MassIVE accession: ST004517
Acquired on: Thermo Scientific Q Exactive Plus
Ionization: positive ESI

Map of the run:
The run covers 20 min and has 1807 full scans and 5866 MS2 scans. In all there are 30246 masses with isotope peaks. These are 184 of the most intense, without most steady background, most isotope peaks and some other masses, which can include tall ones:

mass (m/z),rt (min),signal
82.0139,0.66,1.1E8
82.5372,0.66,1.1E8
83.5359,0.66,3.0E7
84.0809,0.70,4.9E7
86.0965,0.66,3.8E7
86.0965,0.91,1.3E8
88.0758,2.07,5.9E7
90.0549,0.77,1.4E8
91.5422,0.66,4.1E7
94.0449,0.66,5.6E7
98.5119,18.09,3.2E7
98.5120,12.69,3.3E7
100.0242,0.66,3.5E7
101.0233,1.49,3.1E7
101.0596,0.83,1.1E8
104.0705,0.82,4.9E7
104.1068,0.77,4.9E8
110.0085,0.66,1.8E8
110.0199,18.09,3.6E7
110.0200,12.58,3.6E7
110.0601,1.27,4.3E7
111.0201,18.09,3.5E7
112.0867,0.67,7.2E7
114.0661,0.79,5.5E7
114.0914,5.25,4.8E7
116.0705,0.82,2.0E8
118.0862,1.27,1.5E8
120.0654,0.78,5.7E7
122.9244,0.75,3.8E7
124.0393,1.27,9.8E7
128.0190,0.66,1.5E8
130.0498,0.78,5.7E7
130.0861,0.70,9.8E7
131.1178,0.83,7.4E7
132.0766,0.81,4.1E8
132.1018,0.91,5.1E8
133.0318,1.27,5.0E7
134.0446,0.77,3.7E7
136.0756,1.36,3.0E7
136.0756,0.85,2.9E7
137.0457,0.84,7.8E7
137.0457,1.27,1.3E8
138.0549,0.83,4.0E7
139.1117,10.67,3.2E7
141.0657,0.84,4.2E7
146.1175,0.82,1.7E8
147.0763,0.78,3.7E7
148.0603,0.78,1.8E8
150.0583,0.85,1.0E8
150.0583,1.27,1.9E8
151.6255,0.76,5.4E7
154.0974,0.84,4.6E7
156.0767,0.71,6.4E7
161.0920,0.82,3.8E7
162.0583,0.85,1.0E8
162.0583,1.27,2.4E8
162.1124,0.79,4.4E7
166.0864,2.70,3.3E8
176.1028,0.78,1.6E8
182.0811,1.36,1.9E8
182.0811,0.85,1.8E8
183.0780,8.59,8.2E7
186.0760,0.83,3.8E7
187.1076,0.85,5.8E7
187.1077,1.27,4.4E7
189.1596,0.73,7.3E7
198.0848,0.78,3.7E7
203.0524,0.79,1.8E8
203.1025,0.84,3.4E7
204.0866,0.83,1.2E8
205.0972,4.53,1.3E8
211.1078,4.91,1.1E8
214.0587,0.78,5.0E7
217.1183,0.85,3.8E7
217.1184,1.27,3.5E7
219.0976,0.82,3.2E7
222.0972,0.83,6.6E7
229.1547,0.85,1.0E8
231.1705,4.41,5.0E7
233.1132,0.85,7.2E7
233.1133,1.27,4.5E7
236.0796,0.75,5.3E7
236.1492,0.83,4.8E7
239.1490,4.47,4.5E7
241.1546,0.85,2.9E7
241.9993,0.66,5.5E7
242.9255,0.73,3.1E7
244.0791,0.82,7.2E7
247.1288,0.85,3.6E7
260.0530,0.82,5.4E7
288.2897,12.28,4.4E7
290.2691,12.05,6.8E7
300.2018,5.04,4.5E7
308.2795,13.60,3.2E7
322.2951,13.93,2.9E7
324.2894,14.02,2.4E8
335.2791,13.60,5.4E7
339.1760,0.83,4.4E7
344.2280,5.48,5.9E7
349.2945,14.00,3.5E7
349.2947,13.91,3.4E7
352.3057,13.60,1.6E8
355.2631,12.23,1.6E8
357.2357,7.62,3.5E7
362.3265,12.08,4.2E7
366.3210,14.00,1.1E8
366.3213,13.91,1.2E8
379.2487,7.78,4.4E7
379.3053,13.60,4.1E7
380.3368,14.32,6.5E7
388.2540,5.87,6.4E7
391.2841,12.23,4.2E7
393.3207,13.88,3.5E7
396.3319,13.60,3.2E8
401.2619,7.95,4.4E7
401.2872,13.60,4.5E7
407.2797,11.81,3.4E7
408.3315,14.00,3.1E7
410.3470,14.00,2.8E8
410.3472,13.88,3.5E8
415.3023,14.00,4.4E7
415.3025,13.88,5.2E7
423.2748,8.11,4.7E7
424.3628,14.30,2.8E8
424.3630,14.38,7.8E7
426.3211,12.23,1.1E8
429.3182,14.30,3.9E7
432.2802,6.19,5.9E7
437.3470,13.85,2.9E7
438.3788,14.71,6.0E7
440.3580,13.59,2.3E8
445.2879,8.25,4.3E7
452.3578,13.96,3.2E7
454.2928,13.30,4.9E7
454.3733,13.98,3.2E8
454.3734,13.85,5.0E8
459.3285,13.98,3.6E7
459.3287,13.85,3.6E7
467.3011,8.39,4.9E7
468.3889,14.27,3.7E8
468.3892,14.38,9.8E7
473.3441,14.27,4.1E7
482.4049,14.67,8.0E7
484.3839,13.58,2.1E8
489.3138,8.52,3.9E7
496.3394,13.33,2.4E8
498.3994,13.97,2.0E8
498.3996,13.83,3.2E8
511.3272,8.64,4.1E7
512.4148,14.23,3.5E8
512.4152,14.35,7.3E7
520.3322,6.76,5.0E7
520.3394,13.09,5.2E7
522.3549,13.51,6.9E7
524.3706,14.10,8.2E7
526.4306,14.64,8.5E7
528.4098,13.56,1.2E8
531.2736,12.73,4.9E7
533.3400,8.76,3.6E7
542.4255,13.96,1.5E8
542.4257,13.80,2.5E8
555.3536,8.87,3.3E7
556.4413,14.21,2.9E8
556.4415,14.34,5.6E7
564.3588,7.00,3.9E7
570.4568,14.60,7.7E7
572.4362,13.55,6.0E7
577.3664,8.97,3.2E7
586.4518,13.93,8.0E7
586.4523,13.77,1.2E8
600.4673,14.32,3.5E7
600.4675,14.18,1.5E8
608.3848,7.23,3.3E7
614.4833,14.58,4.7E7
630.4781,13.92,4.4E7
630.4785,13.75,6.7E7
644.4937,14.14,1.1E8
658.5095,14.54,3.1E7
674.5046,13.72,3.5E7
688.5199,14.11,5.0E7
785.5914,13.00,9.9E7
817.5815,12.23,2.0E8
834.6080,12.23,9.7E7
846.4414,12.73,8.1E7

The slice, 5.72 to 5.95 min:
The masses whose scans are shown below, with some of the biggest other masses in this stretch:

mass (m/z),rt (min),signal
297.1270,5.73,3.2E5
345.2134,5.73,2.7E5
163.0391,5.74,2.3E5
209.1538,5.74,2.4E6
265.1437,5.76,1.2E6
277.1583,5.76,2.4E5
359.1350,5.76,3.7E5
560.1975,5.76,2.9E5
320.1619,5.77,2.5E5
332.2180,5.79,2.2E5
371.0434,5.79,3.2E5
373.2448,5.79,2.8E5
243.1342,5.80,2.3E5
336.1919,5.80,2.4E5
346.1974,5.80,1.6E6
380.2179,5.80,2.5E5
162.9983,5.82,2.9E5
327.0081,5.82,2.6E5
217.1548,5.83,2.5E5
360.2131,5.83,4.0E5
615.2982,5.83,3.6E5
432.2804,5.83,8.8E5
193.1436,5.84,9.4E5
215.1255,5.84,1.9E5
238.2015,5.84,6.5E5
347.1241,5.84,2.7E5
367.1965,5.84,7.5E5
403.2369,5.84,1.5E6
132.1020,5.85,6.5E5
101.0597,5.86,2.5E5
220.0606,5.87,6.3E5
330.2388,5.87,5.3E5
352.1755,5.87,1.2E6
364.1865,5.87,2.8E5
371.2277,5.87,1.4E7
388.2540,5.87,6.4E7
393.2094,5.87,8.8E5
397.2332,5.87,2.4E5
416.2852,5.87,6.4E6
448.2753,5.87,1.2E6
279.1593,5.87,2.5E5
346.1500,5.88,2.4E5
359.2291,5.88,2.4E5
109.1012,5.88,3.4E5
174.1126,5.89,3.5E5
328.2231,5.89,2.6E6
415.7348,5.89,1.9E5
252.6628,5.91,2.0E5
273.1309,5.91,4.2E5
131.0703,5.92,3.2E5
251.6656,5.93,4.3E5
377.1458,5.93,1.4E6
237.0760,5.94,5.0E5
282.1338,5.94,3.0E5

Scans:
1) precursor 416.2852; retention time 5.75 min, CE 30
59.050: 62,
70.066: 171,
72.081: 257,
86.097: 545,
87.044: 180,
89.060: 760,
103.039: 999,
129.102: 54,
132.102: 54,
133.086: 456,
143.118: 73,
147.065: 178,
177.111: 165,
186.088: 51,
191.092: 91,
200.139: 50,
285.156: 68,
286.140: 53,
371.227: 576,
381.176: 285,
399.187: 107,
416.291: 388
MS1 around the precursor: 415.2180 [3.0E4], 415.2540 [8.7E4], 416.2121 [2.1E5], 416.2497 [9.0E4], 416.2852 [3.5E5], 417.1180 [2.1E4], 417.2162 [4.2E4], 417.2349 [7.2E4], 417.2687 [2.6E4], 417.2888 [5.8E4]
Best ion formula, uncertain: C18H42NO9+.
Annotated peaks: 59.050 C3H7O+; 87.044 C4H7O2+; 89.060 C4H9O2+; 103.039 C4H7O3+; 147.065 C6H11O4+; 177.111 C8H17O4+; 191.092 C8H15O5+; 371.227 C16H35O9+ (C2H7N lost)

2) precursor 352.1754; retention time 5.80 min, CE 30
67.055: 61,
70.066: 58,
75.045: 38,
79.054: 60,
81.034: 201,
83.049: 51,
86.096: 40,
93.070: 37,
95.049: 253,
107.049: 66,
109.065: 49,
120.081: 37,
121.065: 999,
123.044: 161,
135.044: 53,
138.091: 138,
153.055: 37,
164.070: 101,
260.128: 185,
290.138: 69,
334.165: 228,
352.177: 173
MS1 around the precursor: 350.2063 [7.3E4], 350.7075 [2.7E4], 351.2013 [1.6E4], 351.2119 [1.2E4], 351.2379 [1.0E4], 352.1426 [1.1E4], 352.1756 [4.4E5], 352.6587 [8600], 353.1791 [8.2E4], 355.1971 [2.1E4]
Ion C18H26NO6+, likely [M+H]+ of C18H25NO6; structure open.
Candidates for C18H25NO6 [M+H]+, with the chance of each: CC(O)C(O)C(O)C(O)C=CC=CC(=O)NCCc1ccc(O)cc1 (in silico), p=21%; other, p=79%
Annotated peaks: 67.055 C5H7+; 70.066 C4H8N+; 79.054 C6H7+; 81.034 C5H5O+; 83.049 C5H7O+; 86.096 C5H12N+; 95.049 C6H7O+; 107.049 C7H7O+; 109.065 C7H9O+; 121.065 C8H9O+; 123.044 C7H7O2+; 135.044 C8H7O2+; 138.091 C8H12NO+; 164.070 C9H10NO2+; 260.128 C15H18NO3+ (C3H8O3 lost); 290.138 C16H20NO4+ (C2H6O2 lost); 334.165 C18H24NO5+ (H2O lost); 352.177 C18H26NO6+ (precursor)

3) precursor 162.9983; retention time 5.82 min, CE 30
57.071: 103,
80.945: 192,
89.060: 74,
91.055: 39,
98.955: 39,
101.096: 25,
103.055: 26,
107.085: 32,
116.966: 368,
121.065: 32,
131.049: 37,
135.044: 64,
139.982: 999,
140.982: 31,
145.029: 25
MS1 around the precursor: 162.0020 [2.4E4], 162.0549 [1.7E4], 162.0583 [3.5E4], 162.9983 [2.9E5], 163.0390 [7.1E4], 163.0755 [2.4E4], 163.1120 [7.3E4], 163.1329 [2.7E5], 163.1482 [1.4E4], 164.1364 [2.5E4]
Reads as inorganic or metal-containing ion. The spectrum may be mixed.

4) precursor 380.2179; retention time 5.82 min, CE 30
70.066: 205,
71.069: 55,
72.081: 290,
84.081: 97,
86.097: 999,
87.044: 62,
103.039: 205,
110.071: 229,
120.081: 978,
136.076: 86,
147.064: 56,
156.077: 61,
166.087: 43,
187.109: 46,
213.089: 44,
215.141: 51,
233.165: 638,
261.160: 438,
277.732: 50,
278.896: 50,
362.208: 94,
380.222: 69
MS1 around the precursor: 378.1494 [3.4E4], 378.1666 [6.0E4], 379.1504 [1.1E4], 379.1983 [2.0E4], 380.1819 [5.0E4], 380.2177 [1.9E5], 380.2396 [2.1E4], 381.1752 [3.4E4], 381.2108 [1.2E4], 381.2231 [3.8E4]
Ion C19H30N3O5+, likely [M+H]+ of C19H29N3O5; structure open. Class: Polypeptides.
Candidates for C19H29N3O5 [M+H]+, with the chance of each: Ile-Phe-Thr, CCC(C)C(N)C(=O)NC(Cc1ccccc1)C(=O)NC(C(=O)O)C(C)O, p=22%; Leu-Phe-Thr, CC(C)CC(N)C(=O)NC(Cc1ccccc1)C(=O)NC(C(=O)O)C(C)O, p=19%; other, p=59%
Annotated peaks: 70.066 C4H8N+; 72.081 C4H10N+; 84.081 C5H10N+; 86.097 C5H12N+; 87.044 C4H7O2+; 103.039 C4H7O3+; 110.071 C5H8N3+; 120.081 C8H10N+; 136.076 C8H10NO+; 147.064 C6H11O4+; 156.077 C6H10N3O2+; 166.087 C9H12NO2+; 187.109 C8H15N2O3+; 233.165 C14H21N2O+; 261.160 C15H21N2O2+; 362.208 C19H28N3O4+ (H2O lost); 380.222 C19H30N3O5+ (precursor)

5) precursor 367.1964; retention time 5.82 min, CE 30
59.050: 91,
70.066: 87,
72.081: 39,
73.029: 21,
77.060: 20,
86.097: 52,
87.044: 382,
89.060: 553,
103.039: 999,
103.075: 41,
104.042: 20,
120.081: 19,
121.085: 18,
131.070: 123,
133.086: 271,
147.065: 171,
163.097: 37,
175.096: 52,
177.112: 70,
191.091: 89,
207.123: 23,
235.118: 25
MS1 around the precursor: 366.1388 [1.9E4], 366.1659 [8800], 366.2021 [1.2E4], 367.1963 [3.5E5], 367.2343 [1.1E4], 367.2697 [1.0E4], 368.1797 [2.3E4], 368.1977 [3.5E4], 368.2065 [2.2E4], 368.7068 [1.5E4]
Ion C16H31O9+, likely [M+H]+ of C16H30O9; structure open.
Candidates for C16H30O9 [M+H]+, with the chance of each: O=C1COCCOCCOCCOCCOCCOCCOCCO1 (in silico), p=17%; other, p=83%
Annotated peaks: 59.050 C3H7O+; 87.044 C4H7O2+; 89.060 C4H9O2+; 103.039 C4H7O3+; 103.075 C5H11O2+; 131.070 C6H11O3+; 147.065 C6H11O4+; 175.096 C8H15O4+; 177.112 C8H17O4+; 191.091 C8H15O5+

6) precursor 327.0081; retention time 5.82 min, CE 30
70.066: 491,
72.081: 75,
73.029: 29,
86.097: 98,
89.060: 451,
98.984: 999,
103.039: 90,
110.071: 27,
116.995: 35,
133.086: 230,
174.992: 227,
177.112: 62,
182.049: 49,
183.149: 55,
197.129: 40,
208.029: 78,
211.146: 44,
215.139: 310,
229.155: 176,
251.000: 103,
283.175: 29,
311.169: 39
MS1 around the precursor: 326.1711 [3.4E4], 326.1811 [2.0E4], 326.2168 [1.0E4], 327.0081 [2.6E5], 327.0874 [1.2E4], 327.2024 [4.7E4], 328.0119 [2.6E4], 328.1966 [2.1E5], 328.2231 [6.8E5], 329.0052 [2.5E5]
By mass alone: 103.039 C4H7O3+, 89.060 C4H9O2+, 86.097 C5H12N+, 72.081 C4H10N+, 70.066 C4H8N+. Often a marker: 89.060 (polyethylene glycol unit), 70.066 (proline immonium); isomers are possible.

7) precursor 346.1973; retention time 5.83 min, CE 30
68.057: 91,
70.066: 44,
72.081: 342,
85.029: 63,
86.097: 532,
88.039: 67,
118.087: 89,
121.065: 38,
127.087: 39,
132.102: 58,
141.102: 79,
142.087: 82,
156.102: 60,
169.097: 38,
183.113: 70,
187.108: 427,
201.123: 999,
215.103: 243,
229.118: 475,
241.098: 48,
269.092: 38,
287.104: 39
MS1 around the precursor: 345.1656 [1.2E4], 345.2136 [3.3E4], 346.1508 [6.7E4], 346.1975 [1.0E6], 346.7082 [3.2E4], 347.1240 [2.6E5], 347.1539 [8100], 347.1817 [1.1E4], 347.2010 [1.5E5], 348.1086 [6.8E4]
Tentatively Asp-Leu-Val, CC(C)CC(NC(=O)C(N)CC(=O)O)C(=O)NC(C(=O)O)C(C)C or a related isomer (C15H27N3O6, [M+H]+).
Candidates for C15H27N3O6 [M+H]+, with the chance of each: Asp-Leu-Val, CC(C)CC(NC(=O)C(N)CC(=O)O)C(=O)NC(C(=O)O)C(C)C, p=8%; Asp-Ile-Val, CCC(C)C(NC(=O)C(N)CC(=O)O)C(=O)NC(C(=O)O)C(C)C, p=7%; other, p=85%
Annotated peaks: 70.066 C4H8N+; 72.081 C4H10N+; 85.029 C4H5O2+; 86.097 C5H12N+; 88.039 C3H6NO2+; 118.087 C5H12NO2+; 132.102 C6H14NO2+; 141.102 C7H13N2O+; 142.087 C7H12NO2+; 156.102 C8H14NO2+; 183.113 C9H15N2O2+; 187.108 C8H15N2O3+; 201.123 C9H17N2O3+; 215.103 C9H15N2O4+; 229.118 C10H17N2O4+

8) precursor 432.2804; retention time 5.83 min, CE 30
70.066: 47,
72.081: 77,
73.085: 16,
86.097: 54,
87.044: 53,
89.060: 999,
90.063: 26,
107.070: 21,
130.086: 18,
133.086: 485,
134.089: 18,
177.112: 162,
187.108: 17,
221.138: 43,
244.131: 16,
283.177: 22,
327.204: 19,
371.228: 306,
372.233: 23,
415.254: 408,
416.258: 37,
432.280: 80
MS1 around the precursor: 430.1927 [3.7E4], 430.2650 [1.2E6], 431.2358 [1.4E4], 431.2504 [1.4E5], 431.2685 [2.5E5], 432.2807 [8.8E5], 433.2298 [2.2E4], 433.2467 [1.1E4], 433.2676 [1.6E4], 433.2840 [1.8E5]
Likely Nonaethylene glycol, OCCOCCOCCOCCOCCOCCOCCOCCOCCO (C18H38O10, [M+NH4]+).
Candidates for C18H38O10 [M+NH4]+, with the chance of each: Nonaethylene glycol, OCCOCCOCCOCCOCCOCCOCCOCCOCCO, p=86%; other, p=14%
Annotated peaks: 87.044 C4H7O2+; 89.060 C4H9O2+; 177.112 C8H17O4+; 221.138 C10H21O5+; 371.228 C16H35O9+ (C2H7NO lost); 415.254 C18H39O10+ (NH3 lost); 432.280 C18H42NO10+ (precursor)

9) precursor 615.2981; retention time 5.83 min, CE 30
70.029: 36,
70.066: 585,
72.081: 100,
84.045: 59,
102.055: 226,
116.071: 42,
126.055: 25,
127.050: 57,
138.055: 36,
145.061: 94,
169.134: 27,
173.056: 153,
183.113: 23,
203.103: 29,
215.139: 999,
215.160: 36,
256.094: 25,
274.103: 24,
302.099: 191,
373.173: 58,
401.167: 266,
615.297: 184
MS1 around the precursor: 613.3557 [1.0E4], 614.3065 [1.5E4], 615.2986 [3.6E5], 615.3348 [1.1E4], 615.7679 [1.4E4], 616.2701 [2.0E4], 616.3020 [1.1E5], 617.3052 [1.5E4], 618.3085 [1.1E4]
By mass alone: 173.056 C6H9N2O4+, 145.061 C5H9N2O3+, 127.050 C5H7N2O2+, 102.055 C4H8NO2+, 84.045 C4H6NO+, 72.081 C4H10N+, 70.066 C4H8N+. Often a marker: 70.066 (proline immonium); isomers are possible. Tentative formulas, best first: C25H47N2O15+, score 0.21.

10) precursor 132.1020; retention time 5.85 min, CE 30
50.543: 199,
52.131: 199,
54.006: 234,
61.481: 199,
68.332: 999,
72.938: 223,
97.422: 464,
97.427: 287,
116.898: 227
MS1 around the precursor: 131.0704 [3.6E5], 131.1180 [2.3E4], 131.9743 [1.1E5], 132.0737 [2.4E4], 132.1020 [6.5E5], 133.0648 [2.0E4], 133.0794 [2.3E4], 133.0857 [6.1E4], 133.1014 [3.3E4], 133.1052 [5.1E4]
Ion formula C6H14NO2+; adduct and structure open. Much of the strong signal is not assigned to this ion.

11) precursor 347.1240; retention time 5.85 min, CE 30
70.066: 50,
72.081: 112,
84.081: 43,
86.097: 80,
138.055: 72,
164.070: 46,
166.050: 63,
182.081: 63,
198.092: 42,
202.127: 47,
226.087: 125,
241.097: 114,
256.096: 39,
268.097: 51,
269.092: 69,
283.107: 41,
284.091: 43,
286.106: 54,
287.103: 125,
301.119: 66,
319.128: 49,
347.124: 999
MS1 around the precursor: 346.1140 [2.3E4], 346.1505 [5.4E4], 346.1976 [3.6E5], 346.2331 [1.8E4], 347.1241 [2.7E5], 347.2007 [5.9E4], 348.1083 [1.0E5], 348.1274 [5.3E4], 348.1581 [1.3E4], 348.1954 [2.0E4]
Ion formula C17H19N2O6+; adduct and structure open.
Annotated peaks: 70.066 C4H8N+; 72.081 C4H10N+; 84.081 C5H10N+; 86.097 C5H12N+; 138.055 C7H8NO2+; 164.070 C9H10NO2+; 166.050 C8H8NO3+; 182.081 C9H12NO3+; 198.092 C13H12NO+; 226.087 C14H12NO2+; 241.097 C14H13N2O2+; 256.096 C15H14NO3+ (C2H5NO3 lost); 268.097 C16H14NO3+ (CH5NO3 lost); 269.092 C15H13N2O3+ (C2H6O3 lost); 284.091 C16H14NO4+ (CH5NO2 lost); 287.103 C15H15N2O4+ (C2H4O2 lost); 301.119 C16H17N2O4+ (CH2O2 lost); 319.128 C16H19N2O5+ (CO lost); 347.124 C17H19N2O6+ (precursor)

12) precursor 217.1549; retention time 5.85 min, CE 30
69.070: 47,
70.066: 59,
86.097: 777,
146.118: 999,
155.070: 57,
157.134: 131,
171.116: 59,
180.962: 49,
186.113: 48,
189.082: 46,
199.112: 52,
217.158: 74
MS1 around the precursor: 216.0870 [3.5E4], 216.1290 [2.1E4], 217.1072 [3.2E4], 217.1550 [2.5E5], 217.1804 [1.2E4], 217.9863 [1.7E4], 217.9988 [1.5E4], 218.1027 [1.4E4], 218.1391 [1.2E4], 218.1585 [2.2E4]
Ion C10H21N2O3+, likely [M+H]+ of C10H20N2O3; structure open.
Annotated peaks: 69.070 C5H9+; 70.066 C4H8N+; 86.097 C5H12N+; 146.118 C7H16NO2+ (C3H5NO lost); 157.134 C8H17N2O+ (C2H4O2 lost); 186.113 C9H16NO3+ (CH5N lost)

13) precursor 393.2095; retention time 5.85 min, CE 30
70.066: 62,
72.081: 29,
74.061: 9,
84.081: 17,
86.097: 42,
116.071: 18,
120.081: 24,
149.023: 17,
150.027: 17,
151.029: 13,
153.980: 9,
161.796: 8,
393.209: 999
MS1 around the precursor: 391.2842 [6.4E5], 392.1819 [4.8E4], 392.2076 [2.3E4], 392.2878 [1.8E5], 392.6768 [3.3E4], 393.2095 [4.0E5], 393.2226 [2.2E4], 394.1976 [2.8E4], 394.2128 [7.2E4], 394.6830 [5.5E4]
By mass alone: 120.081 C8H10N+, 116.071 C5H10NO2+, 86.097 C5H12N+, 84.081 C5H10N+, 72.081 C4H10N+, 70.066 C4H8N+. Often a marker: 120.081 (phenylalanine immonium), 86.097 (leucine or isoleucine immonium), 84.081 (lysine or pipecolate immonium); isomers are possible.

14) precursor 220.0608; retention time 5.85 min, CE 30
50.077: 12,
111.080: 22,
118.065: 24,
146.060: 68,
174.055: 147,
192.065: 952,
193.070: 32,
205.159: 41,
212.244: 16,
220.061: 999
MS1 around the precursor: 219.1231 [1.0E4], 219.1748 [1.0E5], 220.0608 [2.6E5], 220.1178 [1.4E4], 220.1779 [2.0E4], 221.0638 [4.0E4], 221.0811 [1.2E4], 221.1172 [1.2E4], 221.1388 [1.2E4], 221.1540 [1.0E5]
Tentatively 4-hydroxy-8-methoxyquinoline-2-carboxylic acid, COc1cccc2c(O)cc(C(=O)O)nc12 (C11H9NO4, [M+H]+).
Candidates for C11H9NO4 [M+H]+, with the chance of each: 4-hydroxy-8-methoxyquinoline-2-carboxylic acid, COc1cccc2c(O)cc(C(=O)O)nc12, p=56%; other, p=44%
Annotated peaks: 146.060 C9H8NO+ (C2H2O3 lost); 174.055 C10H8NO2+ (CH2O2 lost); 192.065 C10H10NO3+ (CO lost); 220.061 C11H10NO4+ (precursor)

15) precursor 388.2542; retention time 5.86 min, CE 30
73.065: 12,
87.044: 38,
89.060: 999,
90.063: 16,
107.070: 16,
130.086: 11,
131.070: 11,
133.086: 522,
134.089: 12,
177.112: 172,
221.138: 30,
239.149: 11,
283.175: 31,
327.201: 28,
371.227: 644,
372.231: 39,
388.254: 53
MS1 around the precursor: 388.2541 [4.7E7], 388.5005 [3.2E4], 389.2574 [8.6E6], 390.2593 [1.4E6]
Octaethylene glycol, OCCOCCOCCOCCOCCOCCOCCOCCO; C16H34O9, [M+NH4]+. No standard was run.
Candidates for C16H34O9 [M+NH4]+, with the chance of each: Octaethylene glycol, OCCOCCOCCOCCOCCOCCOCCOCCO, p=92%; other, p=8%
Annotated peaks: 89.060 C4H9O2+; 177.112 C8H17O4+; 371.227 C16H35O9+ (NH3 lost); 388.254 C16H38NO9+ (precursor)

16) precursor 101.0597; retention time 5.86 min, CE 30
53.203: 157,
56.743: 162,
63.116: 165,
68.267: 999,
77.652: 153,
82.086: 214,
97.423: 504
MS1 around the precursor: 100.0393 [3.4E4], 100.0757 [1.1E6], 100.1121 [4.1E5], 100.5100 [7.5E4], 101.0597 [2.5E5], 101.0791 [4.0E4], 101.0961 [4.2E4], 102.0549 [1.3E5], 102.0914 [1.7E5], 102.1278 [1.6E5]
Best ion formula, uncertain: C5H9O2+. May be an in-source fragment. Much of the strong signal is not assigned to this ion.

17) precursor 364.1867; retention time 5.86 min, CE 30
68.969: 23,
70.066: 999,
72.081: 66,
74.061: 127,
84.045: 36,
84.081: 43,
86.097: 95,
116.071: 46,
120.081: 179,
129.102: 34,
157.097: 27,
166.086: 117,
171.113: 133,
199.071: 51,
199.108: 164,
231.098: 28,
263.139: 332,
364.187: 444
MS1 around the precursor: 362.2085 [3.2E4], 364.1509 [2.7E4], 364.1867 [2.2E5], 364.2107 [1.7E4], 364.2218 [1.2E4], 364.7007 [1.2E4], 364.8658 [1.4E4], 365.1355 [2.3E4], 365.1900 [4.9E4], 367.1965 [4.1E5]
[M+H]+ of C18H25N3O5; probably Thr-Pro-Phe, CC(O)C(N)C(=O)N1CCCC1C(=O)NC(Cc1ccccc1)C(=O)O or a near isomer.
Annotated peaks: 70.066 C4H8N+; 72.081 C4H10N+; 74.061 C3H8NO+; 84.081 C5H10N+; 86.097 C5H12N+; 116.071 C5H10NO2+; 120.081 C8H10N+; 166.086 C9H12NO2+; 171.113 C8H15N2O2+; 199.071 C8H11N2O4+; 199.108 C9H15N2O3+; 263.139 C14H19N2O3+; 364.187 C18H26N3O5+ (precursor)

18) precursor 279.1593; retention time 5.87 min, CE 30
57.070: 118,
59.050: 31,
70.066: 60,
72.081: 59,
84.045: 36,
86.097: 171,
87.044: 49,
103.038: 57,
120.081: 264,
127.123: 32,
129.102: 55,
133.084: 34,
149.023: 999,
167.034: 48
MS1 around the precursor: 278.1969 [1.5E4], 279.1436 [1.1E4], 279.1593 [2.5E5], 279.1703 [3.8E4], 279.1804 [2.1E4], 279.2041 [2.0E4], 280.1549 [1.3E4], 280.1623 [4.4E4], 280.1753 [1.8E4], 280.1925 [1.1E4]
By mass alone: 129.102 C6H13N2O+, 120.081 C8H10N+, 103.038 C4H7O3+, 86.097 C5H12N+, 70.066 C4H8N+, 57.070 C4H9+. Often a marker: 120.081 (phenylalanine immonium), 86.097 (leucine or isoleucine immonium); isomers are possible.

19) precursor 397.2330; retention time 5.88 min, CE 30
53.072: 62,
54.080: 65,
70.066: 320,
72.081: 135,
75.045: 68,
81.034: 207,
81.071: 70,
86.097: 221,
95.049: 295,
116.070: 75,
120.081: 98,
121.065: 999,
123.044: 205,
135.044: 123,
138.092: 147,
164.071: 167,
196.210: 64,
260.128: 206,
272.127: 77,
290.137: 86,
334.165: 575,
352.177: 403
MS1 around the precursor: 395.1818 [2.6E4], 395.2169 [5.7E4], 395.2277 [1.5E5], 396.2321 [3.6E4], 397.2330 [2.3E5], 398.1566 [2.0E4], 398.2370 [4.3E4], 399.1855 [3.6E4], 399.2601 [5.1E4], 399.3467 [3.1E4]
By mass alone: 138.092 C8H12NO+, 123.044 C7H7O2+, 121.065 C8H9O+, 120.081 C8H10N+, 116.070 C5H10NO2+, 95.049 C6H7O+, 86.097 C5H12N+, 81.034 C5H5O+, 75.045 C3H7O2+, 72.081 C4H10N+, 70.066 C4H8N+. Often a marker: 86.097 (leucine or isoleucine immonium), 70.066 (proline immonium); isomers are possible.

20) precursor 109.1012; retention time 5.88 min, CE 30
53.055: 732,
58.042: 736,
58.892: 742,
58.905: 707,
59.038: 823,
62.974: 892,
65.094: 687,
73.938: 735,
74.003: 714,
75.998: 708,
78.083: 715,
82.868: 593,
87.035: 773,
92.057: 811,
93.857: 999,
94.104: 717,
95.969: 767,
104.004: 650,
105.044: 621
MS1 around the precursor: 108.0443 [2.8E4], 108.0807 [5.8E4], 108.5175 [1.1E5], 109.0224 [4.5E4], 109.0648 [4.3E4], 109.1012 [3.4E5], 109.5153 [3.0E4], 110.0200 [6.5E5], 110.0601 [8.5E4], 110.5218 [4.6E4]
Ion formula C8H13+; adduct and structure open. May be an in-source fragment. Much of the strong signal is not assigned to this ion.

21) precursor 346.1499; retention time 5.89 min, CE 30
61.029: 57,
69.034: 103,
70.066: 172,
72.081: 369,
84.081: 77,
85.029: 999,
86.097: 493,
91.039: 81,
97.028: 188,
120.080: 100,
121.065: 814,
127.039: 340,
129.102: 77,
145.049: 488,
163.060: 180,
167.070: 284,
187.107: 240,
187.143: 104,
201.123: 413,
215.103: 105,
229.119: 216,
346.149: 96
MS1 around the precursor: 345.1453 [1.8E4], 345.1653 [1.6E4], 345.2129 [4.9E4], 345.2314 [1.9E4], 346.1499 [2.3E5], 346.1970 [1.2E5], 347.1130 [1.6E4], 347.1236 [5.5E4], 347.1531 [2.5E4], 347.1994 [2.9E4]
Ion formula C15H24NO8+; adduct and structure open.
Annotated peaks: 61.029 C2H5O2+; 69.034 C4H5O+; 85.029 C4H5O2+; 91.039 C3H7O3+; 97.028 C5H5O2+; 121.065 C8H9O+; 127.039 C6H7O3+; 145.049 C6H9O4+; 163.060 C6H11O5+; 167.070 C9H11O3+; 346.149 C15H24NO8+ (precursor)

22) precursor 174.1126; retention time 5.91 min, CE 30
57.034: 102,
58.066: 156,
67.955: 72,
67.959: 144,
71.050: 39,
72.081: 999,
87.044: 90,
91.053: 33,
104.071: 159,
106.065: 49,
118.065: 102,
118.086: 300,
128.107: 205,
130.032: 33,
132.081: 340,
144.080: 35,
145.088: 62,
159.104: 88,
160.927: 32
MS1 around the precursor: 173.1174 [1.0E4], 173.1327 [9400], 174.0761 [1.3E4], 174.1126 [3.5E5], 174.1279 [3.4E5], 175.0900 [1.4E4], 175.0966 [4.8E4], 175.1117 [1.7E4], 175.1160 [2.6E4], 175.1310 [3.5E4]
Ion C8H16NO3+, likely [M+H]+ of C8H15NO3; structure open.
Annotated peaks: 57.034 C3H5O+; 58.066 C3H8N+; 72.081 C4H10N+; 87.044 C4H7O2+ (C4H9NO lost); 104.071 C4H10NO2+ (C4H6O lost); 106.065 C7H8N+; 118.086 C5H12NO2+ (C3H4O lost); 128.107 C7H14NO+ (CH2O2 lost)

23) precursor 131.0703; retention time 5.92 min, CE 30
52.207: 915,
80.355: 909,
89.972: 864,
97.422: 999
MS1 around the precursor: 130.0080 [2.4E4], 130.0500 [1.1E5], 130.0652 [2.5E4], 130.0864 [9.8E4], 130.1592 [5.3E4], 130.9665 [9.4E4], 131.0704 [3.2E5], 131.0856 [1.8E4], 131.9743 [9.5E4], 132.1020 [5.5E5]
Best ion formula, uncertain: C6H11O3+. A better scan would help confirm this. Much of the strong signal is not assigned to this ion.

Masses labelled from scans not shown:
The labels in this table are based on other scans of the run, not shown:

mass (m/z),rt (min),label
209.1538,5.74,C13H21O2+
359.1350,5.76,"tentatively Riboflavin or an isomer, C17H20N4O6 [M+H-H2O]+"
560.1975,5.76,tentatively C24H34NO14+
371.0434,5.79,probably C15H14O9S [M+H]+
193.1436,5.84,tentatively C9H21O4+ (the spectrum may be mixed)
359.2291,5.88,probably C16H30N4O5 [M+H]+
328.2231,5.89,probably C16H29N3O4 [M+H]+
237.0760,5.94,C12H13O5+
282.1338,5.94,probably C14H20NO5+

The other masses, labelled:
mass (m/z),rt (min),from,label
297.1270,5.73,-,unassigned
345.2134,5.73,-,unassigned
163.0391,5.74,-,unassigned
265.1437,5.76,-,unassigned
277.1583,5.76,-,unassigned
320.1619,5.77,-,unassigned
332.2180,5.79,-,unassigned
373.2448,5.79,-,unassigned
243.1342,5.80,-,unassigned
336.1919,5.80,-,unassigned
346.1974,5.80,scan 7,"tentatively Asp-Leu-Val or an isomer, C15H27N3O6 [M+H]+"
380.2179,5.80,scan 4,probably C19H29N3O5 [M+H]+
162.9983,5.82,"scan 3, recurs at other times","probably an inorganic or metal-containing ion (perhaps background, or a peak's tail)"
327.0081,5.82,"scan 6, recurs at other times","unassigned (perhaps background, or a peak's tail)"
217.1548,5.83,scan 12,probably C10H20N2O3 [M+H]+
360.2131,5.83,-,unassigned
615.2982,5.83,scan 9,unassigned
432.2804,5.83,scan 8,"likely Nonaethylene glycol, C18H38O10 [M+NH4]+, usually a lab contaminant"
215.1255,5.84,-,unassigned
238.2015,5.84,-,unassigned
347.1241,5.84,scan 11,C17H19N2O6+
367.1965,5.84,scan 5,probably C16H30O9 [M+H]+
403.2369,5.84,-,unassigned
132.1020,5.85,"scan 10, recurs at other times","probably C6H14NO2+ (the spectrum may be mixed) (perhaps background, or a peak's tail)"
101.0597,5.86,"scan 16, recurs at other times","tentatively C5H9O2+ (the spectrum may be mixed) (perhaps background, or a peak's tail)"
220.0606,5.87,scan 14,"tentatively 4-hydroxy-8-methoxyquinoline-2-carboxylic acid, C11H9NO4 [M+H]+"
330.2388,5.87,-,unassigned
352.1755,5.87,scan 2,probably C18H25NO6 [M+H]+
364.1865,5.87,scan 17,"likely Thr-Pro-Phe or an isomer, C18H25N3O5 [M+H]+"
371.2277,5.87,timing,"probably [M+H]+ of the molecule that gives 388.2540 (Octaethylene glycol), usually a lab contaminant"
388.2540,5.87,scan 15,"Octaethylene glycol, C16H34O9 [M+NH4]+, usually a lab contaminant"
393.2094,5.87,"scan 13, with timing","probably [M+Na]+ of the molecule that gives 388.2540 (Octaethylene glycol), usually a lab contaminant"
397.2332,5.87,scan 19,unassigned
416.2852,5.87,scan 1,"tentatively C18H42NO9+, in a PEG-type series, so probably a contaminant"
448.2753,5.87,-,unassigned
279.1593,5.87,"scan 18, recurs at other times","unassigned (perhaps background, or a peak's tail)"
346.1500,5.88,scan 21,C15H24NO8+
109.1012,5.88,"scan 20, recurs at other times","probably C8H13+ (the spectrum may be mixed) (perhaps background, or a peak's tail)"
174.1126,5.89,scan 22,probably C8H15NO3 [M+H]+
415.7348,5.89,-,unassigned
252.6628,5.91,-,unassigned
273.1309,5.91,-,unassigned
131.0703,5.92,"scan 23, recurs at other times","tentatively C6H11O3+ (the spectrum may be mixed) (perhaps background, or a peak's tail)"
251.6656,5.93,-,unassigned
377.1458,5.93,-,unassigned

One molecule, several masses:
- At 5.87 min, 3 masses probably come from one molecule, Octaethylene glycol (C16H34O9), usually a lab contaminant: 388.2540 [M+NH4]+, 371.2277 [M+H]+ and 393.2094 [M+Na]+.